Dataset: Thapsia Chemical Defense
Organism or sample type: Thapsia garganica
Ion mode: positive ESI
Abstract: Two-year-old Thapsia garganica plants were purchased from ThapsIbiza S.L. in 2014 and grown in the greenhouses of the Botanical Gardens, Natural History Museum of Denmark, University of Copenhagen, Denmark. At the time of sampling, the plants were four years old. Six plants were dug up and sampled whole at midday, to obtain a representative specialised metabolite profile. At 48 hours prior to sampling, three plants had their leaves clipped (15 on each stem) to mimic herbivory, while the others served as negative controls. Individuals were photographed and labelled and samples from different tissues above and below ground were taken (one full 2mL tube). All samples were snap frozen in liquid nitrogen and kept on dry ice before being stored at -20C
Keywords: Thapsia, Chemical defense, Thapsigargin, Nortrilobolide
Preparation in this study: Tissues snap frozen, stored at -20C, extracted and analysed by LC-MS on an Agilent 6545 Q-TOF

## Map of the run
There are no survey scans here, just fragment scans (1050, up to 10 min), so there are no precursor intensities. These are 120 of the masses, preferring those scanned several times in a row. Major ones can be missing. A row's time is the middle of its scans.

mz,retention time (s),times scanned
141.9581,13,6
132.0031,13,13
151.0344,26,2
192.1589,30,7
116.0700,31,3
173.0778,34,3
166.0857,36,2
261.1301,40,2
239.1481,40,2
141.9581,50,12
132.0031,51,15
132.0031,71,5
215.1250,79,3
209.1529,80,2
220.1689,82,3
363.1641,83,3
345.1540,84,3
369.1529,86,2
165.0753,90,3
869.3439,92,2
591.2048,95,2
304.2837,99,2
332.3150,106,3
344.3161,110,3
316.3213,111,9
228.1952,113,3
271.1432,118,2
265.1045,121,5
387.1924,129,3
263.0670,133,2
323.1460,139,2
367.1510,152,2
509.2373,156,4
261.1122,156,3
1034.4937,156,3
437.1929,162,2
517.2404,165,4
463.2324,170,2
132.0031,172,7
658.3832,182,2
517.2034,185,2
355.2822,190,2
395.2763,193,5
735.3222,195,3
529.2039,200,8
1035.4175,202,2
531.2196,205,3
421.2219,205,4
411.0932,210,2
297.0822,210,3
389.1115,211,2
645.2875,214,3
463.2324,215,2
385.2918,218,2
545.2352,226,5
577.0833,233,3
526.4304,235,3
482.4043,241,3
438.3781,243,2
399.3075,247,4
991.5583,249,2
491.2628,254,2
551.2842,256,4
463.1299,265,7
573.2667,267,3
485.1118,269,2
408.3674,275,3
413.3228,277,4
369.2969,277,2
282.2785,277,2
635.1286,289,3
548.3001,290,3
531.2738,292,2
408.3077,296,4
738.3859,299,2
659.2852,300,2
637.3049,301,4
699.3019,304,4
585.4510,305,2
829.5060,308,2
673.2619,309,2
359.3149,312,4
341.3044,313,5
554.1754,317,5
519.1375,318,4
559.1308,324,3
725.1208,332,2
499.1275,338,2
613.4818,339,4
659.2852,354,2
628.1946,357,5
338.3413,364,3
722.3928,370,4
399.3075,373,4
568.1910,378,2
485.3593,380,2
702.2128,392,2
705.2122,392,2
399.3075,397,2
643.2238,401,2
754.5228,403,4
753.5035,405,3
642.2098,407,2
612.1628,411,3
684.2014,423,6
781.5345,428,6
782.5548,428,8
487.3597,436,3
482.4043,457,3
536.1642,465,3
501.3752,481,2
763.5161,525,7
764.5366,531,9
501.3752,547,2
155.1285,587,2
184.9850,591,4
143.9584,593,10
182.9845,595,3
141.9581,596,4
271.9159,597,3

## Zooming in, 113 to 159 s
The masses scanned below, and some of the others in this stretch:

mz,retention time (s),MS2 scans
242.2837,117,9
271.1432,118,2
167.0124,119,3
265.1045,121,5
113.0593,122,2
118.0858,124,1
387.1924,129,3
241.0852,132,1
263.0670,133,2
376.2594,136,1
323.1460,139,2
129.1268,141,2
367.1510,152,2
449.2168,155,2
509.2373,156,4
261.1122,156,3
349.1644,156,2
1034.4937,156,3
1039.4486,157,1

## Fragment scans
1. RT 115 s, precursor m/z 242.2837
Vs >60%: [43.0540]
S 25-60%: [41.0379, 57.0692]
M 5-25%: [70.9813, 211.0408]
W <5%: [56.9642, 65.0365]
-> The ion is C16H36N+. Confidence 1.00. Likely class: Organonitrogen compounds.
Annotated peaks:
  57.0692 = C4H9+ (loss of C12H27N)
  43.0540 = C3H7+ (loss of C13H29N)
  41.0379 = C3H5+

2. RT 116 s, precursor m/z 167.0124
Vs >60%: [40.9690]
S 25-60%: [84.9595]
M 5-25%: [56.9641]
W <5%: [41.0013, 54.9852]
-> Likely inorganic or metal-containing ion. Confidence 0.80.

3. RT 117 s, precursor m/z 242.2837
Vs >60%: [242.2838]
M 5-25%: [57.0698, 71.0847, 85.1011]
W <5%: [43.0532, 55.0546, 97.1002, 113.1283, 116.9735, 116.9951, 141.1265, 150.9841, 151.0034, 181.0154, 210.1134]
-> The ion is C16H36N+. Confidence 1.00. Likely class: Organonitrogen compounds.
Annotated peaks:
  242.2838 = precursor
  97.1002 = C7H13+
  85.1011 = C6H13+ (loss of C10H23N)
  71.0847 = C5H11+ (loss of C11H25N)
  57.0698 = C4H9+ (loss of C12H27N)
  55.0546 = C4H7+
  43.0532 = C3H7+ (loss of C13H29N)

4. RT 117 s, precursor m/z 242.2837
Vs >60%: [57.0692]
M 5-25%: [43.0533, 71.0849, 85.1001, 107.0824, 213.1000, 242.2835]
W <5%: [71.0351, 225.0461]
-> The ion is C16H36N+. Confidence 1.00. Likely class: Organonitrogen compounds.
Annotated peaks:
  242.2835 = precursor
  85.1001 = C6H13+ (loss of C10H23N)
  71.0849 = C5H11+ (loss of C11H25N)
  57.0692 = C4H9+ (loss of C12H27N)
  43.0533 = C3H7+ (loss of C13H29N)

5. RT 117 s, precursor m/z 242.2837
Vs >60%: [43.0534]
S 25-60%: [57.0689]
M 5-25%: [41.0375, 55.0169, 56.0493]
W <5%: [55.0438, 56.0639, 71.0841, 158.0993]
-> The ion is C16H36N+. Confidence 1.00. Likely class: Organonitrogen compounds.
Annotated peaks:
  57.0689 = C4H9+ (loss of C12H27N)
  43.0534 = C3H7+ (loss of C13H29N)
  41.0375 = C3H5+

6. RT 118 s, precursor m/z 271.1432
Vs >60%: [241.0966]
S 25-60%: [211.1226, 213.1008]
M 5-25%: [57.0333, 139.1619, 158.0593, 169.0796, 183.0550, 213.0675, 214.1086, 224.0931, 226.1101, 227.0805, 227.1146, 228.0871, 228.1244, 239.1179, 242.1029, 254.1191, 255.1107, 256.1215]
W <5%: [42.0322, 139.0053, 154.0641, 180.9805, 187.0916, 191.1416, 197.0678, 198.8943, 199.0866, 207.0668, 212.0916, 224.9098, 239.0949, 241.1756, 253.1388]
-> C16H19N2O2+; most likely C16H18N2O2 as [M+H]+. No structure assigned. Confidence 0.85.
Annotated peaks:
  256.1215 = C15H16N2O2+•
  255.1107 = C15H15N2O2+ (loss of CH4)
  241.0966 = C14H13N2O2+ (loss of C2H6)
  239.1179 = C15H15N2O+ (loss of CH4O)
  227.0805 = C13H11N2O2+ (loss of C3H8)
  213.1008 = C13H13N2O+ (loss of C3H6O)
  211.1226 = C14H15N2+ (loss of C2H4O2)
  183.0550 = C11H7N2O+ (loss of C5H12O)
  158.0593 = C10H8NO+ (loss of C6H11NO)
  154.0641 = C11H8N+ (loss of C5H11NO2)
  57.0333 = C3H5O+

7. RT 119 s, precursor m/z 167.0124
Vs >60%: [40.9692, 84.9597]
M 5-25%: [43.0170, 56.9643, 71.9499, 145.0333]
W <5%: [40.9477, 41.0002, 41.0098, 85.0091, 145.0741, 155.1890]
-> Likely inorganic or metal-containing ion. Confidence 0.80.

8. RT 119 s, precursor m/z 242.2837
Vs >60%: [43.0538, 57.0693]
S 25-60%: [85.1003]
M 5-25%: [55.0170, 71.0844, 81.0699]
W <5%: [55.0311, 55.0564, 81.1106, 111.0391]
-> The ion is C16H36N+. Confidence 1.00. Likely class: Organonitrogen compounds.
Annotated peaks:
  85.1003 = C6H13+ (loss of C10H23N)
  71.0844 = C5H11+ (loss of C11H25N)
  57.0693 = C4H9+ (loss of C12H27N)
  43.0538 = C3H7+ (loss of C13H29N)

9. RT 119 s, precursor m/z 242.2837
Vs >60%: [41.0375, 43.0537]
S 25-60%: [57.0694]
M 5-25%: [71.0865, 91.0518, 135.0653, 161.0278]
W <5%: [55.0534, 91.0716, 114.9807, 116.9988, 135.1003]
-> The ion is C16H36N+. Confidence 1.00. Likely class: Organonitrogen compounds.
Annotated peaks:
  71.0865 = C5H11+ (loss of C11H25N)
  57.0694 = C4H9+ (loss of C12H27N)
  55.0534 = C4H7+
  43.0537 = C3H7+ (loss of C13H29N)
  41.0375 = C3H5+

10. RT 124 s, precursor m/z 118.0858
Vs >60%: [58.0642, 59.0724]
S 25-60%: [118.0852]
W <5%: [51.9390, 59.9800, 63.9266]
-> The ion is C5H12NO2+. Confidence 1.00. Likely class: Carboxylic acids and derivatives.
Annotated peaks:
  118.0852 = precursor
  58.0642 = C3H8N+ (loss of C2H4O2)

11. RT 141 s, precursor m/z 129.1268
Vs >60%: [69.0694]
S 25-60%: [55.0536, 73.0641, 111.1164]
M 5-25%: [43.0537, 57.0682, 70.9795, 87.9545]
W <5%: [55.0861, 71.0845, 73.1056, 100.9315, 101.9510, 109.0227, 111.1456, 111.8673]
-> The ion is C8H17O+. Confidence 0.99.
Annotated peaks:
  111.1164 = C8H15+ (loss of H2O)
  73.0641 = C4H9O+ (loss of C4H8)
  71.0845 = C5H11+ (loss of C3H6O)
  69.0694 = C5H9+ (loss of C3H8O)
  55.0536 = C4H7+ (loss of C4H10O)
  43.0537 = C3H7+ (loss of C5H10O)

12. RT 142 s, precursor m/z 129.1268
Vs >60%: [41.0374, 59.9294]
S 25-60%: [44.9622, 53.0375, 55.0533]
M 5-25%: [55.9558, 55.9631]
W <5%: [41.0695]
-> C8H17O+; most likely C8H16O as [M+H]+. No structure assigned. Confidence 0.94.
Annotated peaks:
  55.0533 = C4H7+ (loss of C4H10O)
  53.0375 = C4H5+
  41.0374 = C3H5+ (loss of C5H12O)
Structure candidates for C8H16O [M+H]+, most likely first:
  5-Methyl-3-heptanone, CCC(=O)CC(C)CC 0.18
  1-Octen-3-ol, C=CC(O)CCCCC 0.04
  something else 0.78

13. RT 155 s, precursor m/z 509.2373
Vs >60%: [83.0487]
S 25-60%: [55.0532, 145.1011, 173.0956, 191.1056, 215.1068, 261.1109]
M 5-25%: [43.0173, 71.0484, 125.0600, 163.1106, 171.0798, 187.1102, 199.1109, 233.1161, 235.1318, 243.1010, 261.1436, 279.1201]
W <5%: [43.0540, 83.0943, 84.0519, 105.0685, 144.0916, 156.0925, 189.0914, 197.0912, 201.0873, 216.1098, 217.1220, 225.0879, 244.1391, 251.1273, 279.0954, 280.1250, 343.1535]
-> C26H36O10, [M+H]+: Nortrilobolide or an isomer (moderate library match). CC=C(C)C(=O)OC1CC2C(=C1C)C1OC(=O)C(C)(O)C1(O)C(OC(=O)CCC)CC2(C)OC(C)=O. Compound class: Carboxylic acids and derivatives.
Annotated peaks:
  343.1535 = C20H23O5+ (loss of C6H14O5)
  279.1201 = C15H19O5+
  261.1109 = C15H17O4+
  251.1273 = C14H19O4+
  243.1010 = C15H15O3+
  235.1318 = C14H19O3+
  233.1161 = C14H17O3+
  217.1220 = C14H17O2+
  215.1068 = C14H15O2+
  199.1109 = C14H15O+
  191.1056 = C12H15O2+
  189.0914 = C12H13O2+
  187.1102 = C13H15O+
  173.0956 = C12H13O+
  171.0798 = C12H11O+
  163.1106 = C11H15O+
  145.1011 = C11H13+
  125.0600 = C7H9O2+
  105.0685 = C8H9+
  83.0487 = C5H7O+

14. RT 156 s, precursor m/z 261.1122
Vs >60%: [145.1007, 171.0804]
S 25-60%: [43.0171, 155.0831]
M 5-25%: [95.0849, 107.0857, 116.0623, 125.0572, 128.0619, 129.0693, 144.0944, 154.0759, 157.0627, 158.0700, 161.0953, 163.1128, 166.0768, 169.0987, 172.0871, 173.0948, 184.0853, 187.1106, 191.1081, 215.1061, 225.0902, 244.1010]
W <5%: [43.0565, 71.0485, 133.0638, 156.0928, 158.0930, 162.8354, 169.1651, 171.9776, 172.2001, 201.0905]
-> The ion is C15H17O4+. Possibly formed in the source. Confidence 1.00.
Annotated peaks:
  225.0902 = C15H13O2+ (loss of 2 H2O)
  215.1061 = C14H15O2+ (loss of CH2O2)
  187.1106 = C13H15O+ (loss of C2H2O3)
  173.0948 = C12H13O+ (loss of C3H4O3)
  172.0871 = C12H12O+•
  171.0804 = C12H11O+ (loss of C3H6O3)
  161.0953 = C11H13O+ (loss of C4H4O3)
  145.1007 = C11H13+ (loss of C4H4O4)
  129.0693 = C10H9+ (loss of C5H8O4)
  128.0619 = C10H8+•
  116.0623 = C9H8+•
  107.0857 = C8H11+ (loss of C7H6O4)
  95.0849 = C7H11+ (loss of C8H6O4)
  71.0485 = C4H7O+ (loss of C11H10O3)
  43.0171 = C2H3O+

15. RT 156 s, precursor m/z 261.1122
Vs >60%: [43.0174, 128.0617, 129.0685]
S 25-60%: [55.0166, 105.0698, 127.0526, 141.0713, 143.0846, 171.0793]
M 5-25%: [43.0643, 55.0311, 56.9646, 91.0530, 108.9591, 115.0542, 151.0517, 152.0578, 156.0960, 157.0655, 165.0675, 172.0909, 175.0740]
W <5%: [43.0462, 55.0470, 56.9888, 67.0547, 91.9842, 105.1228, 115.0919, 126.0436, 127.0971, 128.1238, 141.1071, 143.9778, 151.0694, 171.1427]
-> The ion is C15H17O4+. Possibly formed in the source. Confidence 0.99.
Annotated peaks:
  175.0740 = C11H11O2+ (loss of C4H6O2)
  171.0793 = C12H11O+ (loss of C3H6O3)
  157.0655 = C11H9O+ (loss of C4H8O3)
  143.0846 = C11H11+ (loss of C4H6O4)
  129.0685 = C10H9+ (loss of C5H8O4)
  128.0617 = C10H8+•
  115.0542 = C9H7+ (loss of C6H10O4)
  105.0698 = C8H9+ (loss of C7H8O4)
  91.0530 = C7H7+ (loss of C8H10O4)
  67.0547 = C5H7+ (loss of C10H10O4)
  55.0166 = C3H3O+
  43.0174 = C2H3O+

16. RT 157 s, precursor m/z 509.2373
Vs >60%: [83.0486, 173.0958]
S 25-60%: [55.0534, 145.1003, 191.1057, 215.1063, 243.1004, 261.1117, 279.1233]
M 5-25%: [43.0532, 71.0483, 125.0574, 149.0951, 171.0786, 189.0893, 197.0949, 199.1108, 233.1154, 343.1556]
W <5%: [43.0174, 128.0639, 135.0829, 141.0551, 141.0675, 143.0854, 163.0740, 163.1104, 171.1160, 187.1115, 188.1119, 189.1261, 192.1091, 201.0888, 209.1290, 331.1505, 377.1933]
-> Tentative: Nortrilobolide (C26H36O10, [M+H]+), CC=C(C)C(=O)OC1CC2C(=C1C)C1OC(=O)C(C)(O)C1(O)C(OC(=O)CCC)CC2(C)OC(C)=O, or a close isomer. Compound class: Carboxylic acids and derivatives.
Annotated peaks:
  343.1556 = C20H23O5+ (loss of C6H14O5)
  279.1233 = C15H19O5+
  261.1117 = C15H17O4+
  243.1004 = C15H15O3+
  233.1154 = C14H17O3+
  215.1063 = C14H15O2+
  199.1108 = C14H15O+
  197.0949 = C14H13O+
  191.1057 = C12H15O2+
  189.0893 = C12H13O2+
  187.1115 = C13H15O+
  173.0958 = C12H13O+
  171.1160 = C13H15+
  163.1104 = C11H15O+
  145.1003 = C11H13+
  143.0854 = C11H11+
  83.0486 = C5H7O+

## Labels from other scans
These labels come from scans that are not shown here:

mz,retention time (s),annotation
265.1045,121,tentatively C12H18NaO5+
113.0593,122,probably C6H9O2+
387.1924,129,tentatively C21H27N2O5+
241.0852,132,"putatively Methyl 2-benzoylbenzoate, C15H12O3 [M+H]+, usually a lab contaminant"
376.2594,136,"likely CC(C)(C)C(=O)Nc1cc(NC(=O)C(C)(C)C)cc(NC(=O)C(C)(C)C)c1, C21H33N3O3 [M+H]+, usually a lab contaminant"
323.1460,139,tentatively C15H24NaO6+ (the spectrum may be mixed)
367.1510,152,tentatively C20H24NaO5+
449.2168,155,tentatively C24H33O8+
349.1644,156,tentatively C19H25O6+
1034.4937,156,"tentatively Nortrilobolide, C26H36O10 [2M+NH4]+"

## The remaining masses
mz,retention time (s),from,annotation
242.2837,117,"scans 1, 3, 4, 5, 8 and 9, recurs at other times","C16H36N+ (perhaps background, or a peak's tail)"
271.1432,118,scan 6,probably C16H18N2O2 [M+H]+
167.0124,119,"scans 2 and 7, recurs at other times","probably an inorganic or metal-containing ion (perhaps background, or a peak's tail)"
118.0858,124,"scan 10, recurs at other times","C5H12NO2+ (perhaps background, or a peak's tail)"
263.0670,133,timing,"probably [M+Na]+ of the molecule that gives 241.0852 (putatively Methyl 2-benzoylbenzoate), usually a lab contaminant"
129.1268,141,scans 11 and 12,probably C8H16O [M+H]+
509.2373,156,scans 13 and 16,"tentatively Nortrilobolide or an isomer, C26H36O10 [M+H]+"
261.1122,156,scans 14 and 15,C15H17O4+
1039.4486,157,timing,probably [2M+Na]+ of the molecule that gives 509.2373 (tentatively Nortrilobolide or an isomer)

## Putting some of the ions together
- At 132 s, 2 masses probably come from one molecule, putatively Methyl 2-benzoylbenzoate (C15H12O3), usually a lab contaminant: 241.0852 [M+H]+ and 263.0670 [M+Na]+.
- At 156 s, 2 masses probably come from one molecule, tentatively Nortrilobolide or an isomer (C26H36O10): 509.2373 [M+H]+ and 1039.4486 [2M+Na]+.